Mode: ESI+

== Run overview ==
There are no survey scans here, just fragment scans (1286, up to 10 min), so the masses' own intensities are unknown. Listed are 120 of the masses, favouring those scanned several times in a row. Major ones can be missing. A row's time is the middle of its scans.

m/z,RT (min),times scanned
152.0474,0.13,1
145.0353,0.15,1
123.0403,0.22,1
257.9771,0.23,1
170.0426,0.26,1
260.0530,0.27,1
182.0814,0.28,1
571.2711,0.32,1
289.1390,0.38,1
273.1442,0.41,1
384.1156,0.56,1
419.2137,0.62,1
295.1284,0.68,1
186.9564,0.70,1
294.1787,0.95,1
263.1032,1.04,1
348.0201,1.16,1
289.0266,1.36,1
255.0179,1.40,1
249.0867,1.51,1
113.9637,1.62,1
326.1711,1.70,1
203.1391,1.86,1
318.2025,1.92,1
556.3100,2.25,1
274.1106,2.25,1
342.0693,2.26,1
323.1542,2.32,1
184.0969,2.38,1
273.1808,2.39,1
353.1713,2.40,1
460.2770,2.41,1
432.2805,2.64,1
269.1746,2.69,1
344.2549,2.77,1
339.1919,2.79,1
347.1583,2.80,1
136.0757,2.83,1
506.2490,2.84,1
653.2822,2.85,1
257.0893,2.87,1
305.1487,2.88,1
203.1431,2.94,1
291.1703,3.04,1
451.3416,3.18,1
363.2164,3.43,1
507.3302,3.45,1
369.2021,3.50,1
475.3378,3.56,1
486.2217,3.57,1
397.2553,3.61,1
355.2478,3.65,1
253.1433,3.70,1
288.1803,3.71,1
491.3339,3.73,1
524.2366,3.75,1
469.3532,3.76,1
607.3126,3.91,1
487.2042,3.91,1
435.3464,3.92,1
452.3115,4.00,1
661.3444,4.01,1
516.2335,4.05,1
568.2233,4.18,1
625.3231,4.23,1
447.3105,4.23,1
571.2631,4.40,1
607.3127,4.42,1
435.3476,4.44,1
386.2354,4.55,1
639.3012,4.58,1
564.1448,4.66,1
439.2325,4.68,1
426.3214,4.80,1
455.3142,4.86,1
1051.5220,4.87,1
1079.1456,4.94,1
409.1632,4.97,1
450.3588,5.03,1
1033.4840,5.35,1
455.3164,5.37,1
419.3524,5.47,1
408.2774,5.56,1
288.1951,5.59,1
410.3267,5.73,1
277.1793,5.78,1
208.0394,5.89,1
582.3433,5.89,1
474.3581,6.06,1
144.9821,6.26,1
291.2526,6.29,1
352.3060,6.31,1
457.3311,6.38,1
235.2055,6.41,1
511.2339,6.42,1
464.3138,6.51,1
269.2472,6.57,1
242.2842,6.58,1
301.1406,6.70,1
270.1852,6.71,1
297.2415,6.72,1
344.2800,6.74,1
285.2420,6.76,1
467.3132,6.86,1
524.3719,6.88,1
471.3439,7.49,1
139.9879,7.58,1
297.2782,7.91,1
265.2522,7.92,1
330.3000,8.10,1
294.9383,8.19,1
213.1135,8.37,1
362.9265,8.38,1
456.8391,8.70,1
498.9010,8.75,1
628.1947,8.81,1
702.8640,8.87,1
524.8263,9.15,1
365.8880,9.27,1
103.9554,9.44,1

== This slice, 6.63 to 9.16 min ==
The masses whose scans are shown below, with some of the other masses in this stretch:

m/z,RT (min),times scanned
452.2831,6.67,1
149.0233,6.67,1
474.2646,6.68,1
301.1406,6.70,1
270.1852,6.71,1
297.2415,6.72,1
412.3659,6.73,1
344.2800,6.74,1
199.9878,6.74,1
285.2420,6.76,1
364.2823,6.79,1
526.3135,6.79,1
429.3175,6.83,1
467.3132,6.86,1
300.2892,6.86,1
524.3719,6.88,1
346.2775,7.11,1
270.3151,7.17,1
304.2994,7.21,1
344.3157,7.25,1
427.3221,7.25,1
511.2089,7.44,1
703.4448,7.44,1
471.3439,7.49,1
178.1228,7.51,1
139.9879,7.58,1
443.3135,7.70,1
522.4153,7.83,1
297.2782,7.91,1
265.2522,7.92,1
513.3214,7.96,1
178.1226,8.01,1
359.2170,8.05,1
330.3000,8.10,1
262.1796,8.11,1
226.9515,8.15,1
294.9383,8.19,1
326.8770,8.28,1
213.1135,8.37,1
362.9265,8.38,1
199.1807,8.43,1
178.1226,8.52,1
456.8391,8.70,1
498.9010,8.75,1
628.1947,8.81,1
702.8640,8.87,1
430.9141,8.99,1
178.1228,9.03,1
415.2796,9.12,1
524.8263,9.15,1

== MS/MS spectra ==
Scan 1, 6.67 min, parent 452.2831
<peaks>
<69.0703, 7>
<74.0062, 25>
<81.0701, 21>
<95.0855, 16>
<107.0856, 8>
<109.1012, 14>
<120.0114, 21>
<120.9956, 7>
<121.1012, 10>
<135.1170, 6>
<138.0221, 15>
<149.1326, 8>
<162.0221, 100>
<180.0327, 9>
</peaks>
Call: Tentatively CC(=O)NC(CS(=O)CC=C(C)CCC=C(C)CCC=C(C)CCC=C(C)C)C(=O)O (C25H41NO4S, [M+H]+). Confidence 0.53.
Annotated peaks: 69.0703 = C5H9+; 74.0062 = C2H4NS+; 81.0701 = C6H9+; 95.0855 = C7H11+; 107.0856 = C8H11+; 109.1012 = C8H13+; 120.0114 = C3H6NO2S+; 120.9956 = C3H5O3S+; 121.1012 = C9H13+; 135.1170 = C10H15+; 138.0221 = C3H8NO3S+; 149.1326 = C11H17+; 162.0221 = C5H8NO3S+; 180.0327 = C5H10NO4S+
Possible structures for C25H41NO4S [M+H]+ (probability): 0.53 CC(=O)NC(CS(=O)CC=C(C)CCC=C(C)CCC=C(C)CCC=C(C)C)C(=O)O; 0.47 something else

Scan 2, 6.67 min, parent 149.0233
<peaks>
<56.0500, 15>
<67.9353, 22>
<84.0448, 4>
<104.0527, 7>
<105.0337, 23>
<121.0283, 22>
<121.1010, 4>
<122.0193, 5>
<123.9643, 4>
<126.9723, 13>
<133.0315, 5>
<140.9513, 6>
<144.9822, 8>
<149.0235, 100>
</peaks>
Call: The ion is C8H5O3+.

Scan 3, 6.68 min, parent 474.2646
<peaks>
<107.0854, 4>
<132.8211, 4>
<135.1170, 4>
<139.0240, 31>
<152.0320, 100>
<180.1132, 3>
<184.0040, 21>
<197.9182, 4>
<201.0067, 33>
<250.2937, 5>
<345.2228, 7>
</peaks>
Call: Elutes with scan 1, and together they fit one molecule, C25H41NO4S, as [M+H]+ there and [M+Na]+ here. That would make the ion C25H41NNaO4S+.
Annotated peaks: 152.0320 = C5H7NNaO3+; 345.2228 = C20H34NaOS+
Possible structures for C25H41NO4S [M+Na]+ (probability): 0.48 CC(=O)NC(CS(=O)CC=C(C)CCC=C(C)CCC=C(C)CCC=C(C)C)C(=O)O; 0.52 something else

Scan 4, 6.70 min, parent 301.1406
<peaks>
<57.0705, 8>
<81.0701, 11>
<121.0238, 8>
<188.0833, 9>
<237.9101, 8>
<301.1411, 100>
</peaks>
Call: Likely formula C16H22O4 ([M+Na]+, ion C16H22NaO4+). Confidence 0.77.
Annotated peaks: 57.0705 = C4H9+; 81.0701 = C6H9+; 188.0833 = C12H12O2+•; 301.1411 = C16H22NaO4+ (precursor)
Possible structures for C16H22O4 [M+Na]+ (probability): 0.34 Diisobutyl phthalate, CC(C)COC(=O)c1ccccc1C(=O)OCC(C)C; 0.66 something else

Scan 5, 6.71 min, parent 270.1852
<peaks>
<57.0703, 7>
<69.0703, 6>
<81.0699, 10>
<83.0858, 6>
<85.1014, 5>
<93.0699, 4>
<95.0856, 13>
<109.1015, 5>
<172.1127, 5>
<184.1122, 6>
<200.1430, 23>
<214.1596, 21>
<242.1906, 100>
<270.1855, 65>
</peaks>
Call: Likely formula C18H23NO ([M+H]+, ion C18H24NO+). Confidence 0.78.
Annotated peaks: 57.0703 = C4H9+; 69.0703 = C5H9+; 81.0699 = C6H9+; 83.0858 = C6H11+; 85.1014 = C6H13+; 93.0699 = C7H9+; 95.0856 = C7H11+; 109.1015 = C8H13+; 172.1127 = C12H14N+ (C6H10O lost); 184.1122 = C13H14N+ (C5H10O lost); 200.1430 = C14H18N+ (C4H6O lost); 214.1596 = C15H20N+ (C3H4O lost); 242.1906 = C17H24N+ (CO lost); 270.1855 = C18H24NO+ (precursor)

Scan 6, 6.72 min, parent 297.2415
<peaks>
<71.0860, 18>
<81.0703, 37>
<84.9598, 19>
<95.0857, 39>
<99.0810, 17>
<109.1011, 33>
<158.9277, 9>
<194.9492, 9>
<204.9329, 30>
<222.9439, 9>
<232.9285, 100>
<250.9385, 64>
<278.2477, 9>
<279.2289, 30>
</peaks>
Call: The ion is C18H33O3+. Some main peaks are unassigned, so the spectrum may be mixed.

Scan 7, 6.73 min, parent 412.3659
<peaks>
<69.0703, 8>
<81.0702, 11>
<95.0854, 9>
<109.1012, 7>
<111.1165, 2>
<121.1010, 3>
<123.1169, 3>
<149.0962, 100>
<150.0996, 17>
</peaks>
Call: By mass alone: 109.1012 C8H13+, 95.0854 C7H11+, 81.0702 C6H9+, 69.0703 C5H9+. No confident formula. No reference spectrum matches.

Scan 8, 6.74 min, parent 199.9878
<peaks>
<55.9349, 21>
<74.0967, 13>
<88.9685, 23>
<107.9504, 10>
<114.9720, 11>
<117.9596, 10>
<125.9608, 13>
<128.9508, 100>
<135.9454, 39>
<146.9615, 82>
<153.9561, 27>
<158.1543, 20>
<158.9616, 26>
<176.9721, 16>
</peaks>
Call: Likely inorganic or metal-containing ion. Confidence 0.80.

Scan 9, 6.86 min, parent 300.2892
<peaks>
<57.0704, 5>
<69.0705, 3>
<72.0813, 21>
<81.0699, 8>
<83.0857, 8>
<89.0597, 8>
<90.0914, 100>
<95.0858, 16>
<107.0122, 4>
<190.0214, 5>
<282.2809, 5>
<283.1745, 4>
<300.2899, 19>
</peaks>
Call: Likely formula C18H37NO2 ([M+H]+, ion C18H38NO2+). Confidence 0.96.
Annotated peaks: 57.0704 = C4H9+; 72.0813 = C4H10N+; 81.0699 = C6H9+; 83.0857 = C6H11+; 90.0914 = C4H12NO+; 95.0858 = C7H11+; 282.2809 = C18H36NO+ (H2O lost); 300.2899 = C18H38NO2+ (precursor)

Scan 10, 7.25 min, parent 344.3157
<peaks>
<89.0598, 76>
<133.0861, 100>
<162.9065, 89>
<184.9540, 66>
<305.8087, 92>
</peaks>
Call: The ion is C20H42NO3+.

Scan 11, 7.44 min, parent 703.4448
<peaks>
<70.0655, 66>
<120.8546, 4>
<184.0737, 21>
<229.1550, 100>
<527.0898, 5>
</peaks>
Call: By mass alone: 70.0655 C4H8N+. Ranked ion formulas (unconfirmed): C39H64N2O7P+ 0.08. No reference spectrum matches.

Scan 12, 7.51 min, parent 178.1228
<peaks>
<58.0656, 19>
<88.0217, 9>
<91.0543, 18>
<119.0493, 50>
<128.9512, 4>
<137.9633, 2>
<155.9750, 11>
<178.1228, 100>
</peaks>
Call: The ion is C11H16NO+. Confidence 1.00.
Annotated peaks: 58.0656 = C3H8N+; 91.0543 = C7H7+ (C4H9NO lost); 119.0493 = C8H7O+ (C3H9N lost); 178.1228 = C11H16NO+ (precursor)
Possible structures for C11H16NO [M]+ (probability): 0.23 trimethyl(phenacyl)azanium, C[N+](C)(C)CC(=O)c1ccccc1; 0.18 (3-formylphenyl)methyl-trimethylazanium, C[N+](C)(C)Cc1cccc(C=O)c1; 0.17 (2-formylphenyl)methyl-trimethylazanium, C[N+](C)(C)Cc1ccccc1C=O; 0.04 (4-formylphenyl)methyl-trimethylazanium, C[N+](C)(C)Cc1ccc(C=O)cc1; 0.38 something else

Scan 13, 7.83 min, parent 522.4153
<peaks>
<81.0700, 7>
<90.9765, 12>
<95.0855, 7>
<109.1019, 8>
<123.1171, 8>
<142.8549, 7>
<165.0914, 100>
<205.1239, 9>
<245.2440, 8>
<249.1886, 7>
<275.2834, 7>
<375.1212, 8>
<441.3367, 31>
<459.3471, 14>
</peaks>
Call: Likely formula C31H52O5 ([M+NH4]+, ion C31H56NO5+). Confidence 0.90. Class: Prenol lipids.
Annotated peaks: 81.0700 = C6H9+; 95.0855 = C7H11+; 109.1019 = C8H13+; 123.1171 = C9H15+; 165.0914 = C10H13O2+; 441.3367 = C29H45O3+; 459.3471 = C29H47O4+

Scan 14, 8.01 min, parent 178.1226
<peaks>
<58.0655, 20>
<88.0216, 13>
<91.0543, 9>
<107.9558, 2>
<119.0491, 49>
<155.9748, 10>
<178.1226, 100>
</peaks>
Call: The ion is C11H16NO+. Confidence 1.00.
Annotated peaks: 58.0655 = C3H8N+; 91.0543 = C7H7+ (C4H9NO lost); 119.0491 = C8H7O+ (C3H9N lost); 178.1226 = C11H16NO+ (precursor)
Possible structures for C11H16NO [M]+ (probability): 0.34 (3-formylphenyl)methyl-trimethylazanium, C[N+](C)(C)Cc1cccc(C=O)c1; 0.27 (2-formylphenyl)methyl-trimethylazanium, C[N+](C)(C)Cc1ccccc1C=O; 0.16 trimethyl(phenacyl)azanium, C[N+](C)(C)CC(=O)c1ccccc1; 0.04 (4-formylphenyl)methyl-trimethylazanium, C[N+](C)(C)Cc1ccc(C=O)cc1; 0.19 something else

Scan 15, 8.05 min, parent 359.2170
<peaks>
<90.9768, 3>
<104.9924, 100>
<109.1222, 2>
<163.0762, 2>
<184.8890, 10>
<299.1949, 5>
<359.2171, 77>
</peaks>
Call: Ranked ion formulas (unconfirmed): C17H31N2O6+ 0.34. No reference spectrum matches.

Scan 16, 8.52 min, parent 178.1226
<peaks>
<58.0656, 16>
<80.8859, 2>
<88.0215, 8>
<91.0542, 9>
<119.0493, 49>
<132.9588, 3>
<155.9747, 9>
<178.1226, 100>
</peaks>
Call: The ion is C11H16NO+. Confidence 1.00.
Annotated peaks: 58.0656 = C3H8N+; 91.0542 = C7H7+ (C4H9NO lost); 119.0493 = C8H7O+ (C3H9N lost); 178.1226 = C11H16NO+ (precursor)
Possible structures for C11H16NO [M]+ (probability): 0.23 trimethyl(phenacyl)azanium, C[N+](C)(C)CC(=O)c1ccccc1; 0.18 (3-formylphenyl)methyl-trimethylazanium, C[N+](C)(C)Cc1cccc(C=O)c1; 0.17 (2-formylphenyl)methyl-trimethylazanium, C[N+](C)(C)Cc1ccccc1C=O; 0.04 (4-formylphenyl)methyl-trimethylazanium, C[N+](C)(C)Cc1ccc(C=O)cc1; 0.38 something else

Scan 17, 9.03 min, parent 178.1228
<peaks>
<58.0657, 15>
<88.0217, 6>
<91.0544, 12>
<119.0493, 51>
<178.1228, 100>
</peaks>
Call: The ion is C11H16NO+. Confidence 1.00. Class: Benzene and substituted derivatives.
Annotated peaks: 58.0657 = C3H8N+; 91.0544 = C7H7+ (C4H9NO lost); 119.0493 = C8H7O+ (C3H9N lost); 178.1228 = C11H16NO+ (precursor)
Possible structures for C11H16NO [M]+ (probability): 0.34 (3-formylphenyl)methyl-trimethylazanium, C[N+](C)(C)Cc1cccc(C=O)c1; 0.27 (2-formylphenyl)methyl-trimethylazanium, C[N+](C)(C)Cc1ccccc1C=O; 0.16 trimethyl(phenacyl)azanium, C[N+](C)(C)CC(=O)c1ccccc1; 0.04 (4-formylphenyl)methyl-trimethylazanium, C[N+](C)(C)Cc1ccc(C=O)cc1; 0.19 something else

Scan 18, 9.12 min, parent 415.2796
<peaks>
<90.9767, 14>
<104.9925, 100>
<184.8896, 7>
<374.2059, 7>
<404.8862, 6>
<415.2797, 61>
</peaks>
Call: Ranked ion formulas (unconfirmed): C23H44O2PS+ 0.08. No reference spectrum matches.

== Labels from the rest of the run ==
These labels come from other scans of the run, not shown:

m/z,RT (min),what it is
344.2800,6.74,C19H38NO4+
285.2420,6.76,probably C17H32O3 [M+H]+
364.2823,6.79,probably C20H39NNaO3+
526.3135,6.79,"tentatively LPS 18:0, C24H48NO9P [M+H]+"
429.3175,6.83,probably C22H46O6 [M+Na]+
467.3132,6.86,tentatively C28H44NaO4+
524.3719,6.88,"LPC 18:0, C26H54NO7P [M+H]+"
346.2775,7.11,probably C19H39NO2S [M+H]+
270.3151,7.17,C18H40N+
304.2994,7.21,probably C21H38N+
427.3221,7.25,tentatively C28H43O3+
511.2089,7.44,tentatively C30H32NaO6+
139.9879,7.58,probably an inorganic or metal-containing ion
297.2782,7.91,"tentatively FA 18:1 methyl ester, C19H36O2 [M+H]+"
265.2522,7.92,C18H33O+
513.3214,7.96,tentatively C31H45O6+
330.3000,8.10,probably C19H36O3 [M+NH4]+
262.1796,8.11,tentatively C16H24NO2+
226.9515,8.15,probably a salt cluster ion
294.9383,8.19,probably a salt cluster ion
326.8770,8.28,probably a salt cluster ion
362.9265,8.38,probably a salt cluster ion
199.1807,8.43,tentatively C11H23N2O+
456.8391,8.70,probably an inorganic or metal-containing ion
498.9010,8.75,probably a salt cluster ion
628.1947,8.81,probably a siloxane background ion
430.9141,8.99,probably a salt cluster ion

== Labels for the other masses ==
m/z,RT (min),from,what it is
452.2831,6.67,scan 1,"tentatively CC(=O)NC(CS(=O)CC=C(C)CCC=C(C)CCC=C(C)CCC=C(C)C)C(=O)O, C25H41NO4S [M+H]+"
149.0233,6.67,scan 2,probably C8H5O3+
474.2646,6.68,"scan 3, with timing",probably [M+Na]+ of the molecule that gives 452.2831 (C25H41NO4S)
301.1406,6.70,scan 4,probably C16H22O4 [M+Na]+
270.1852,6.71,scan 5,probably C18H23NO [M+H]+
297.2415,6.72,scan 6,probably C18H33O3+ (the spectrum may be mixed)
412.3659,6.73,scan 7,unknown
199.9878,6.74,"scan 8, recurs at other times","probably an inorganic or metal-containing ion (perhaps background, or a peak's tail)"
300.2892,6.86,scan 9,probably C18H37NO2 [M+H]+
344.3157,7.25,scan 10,probably C20H42NO3+
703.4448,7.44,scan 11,unknown
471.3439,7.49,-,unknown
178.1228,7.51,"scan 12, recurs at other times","C11H16NO+ (perhaps background, or a peak's tail)"
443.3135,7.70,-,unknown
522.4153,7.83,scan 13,probably C31H52O5 [M+NH4]+
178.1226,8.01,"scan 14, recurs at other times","C11H16NO+ (perhaps background, or a peak's tail)"
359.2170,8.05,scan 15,unknown
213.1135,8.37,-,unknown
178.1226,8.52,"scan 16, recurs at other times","C11H16NO+ (perhaps background, or a peak's tail)"
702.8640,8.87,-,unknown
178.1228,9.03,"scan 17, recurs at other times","C11H16NO+ (perhaps background, or a peak's tail)"
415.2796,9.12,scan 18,unknown
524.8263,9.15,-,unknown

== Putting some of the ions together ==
- At 6.67 min, 2 masses probably come from one molecule, tentatively CC(=O)NC(CS(=O)CC=C(C)CCC=C(C)CCC=C(C)CCC=C(C)C)C(=O)O (C25H41NO4S): 452.2831 [M+H]+ and 474.2646 [M+Na]+.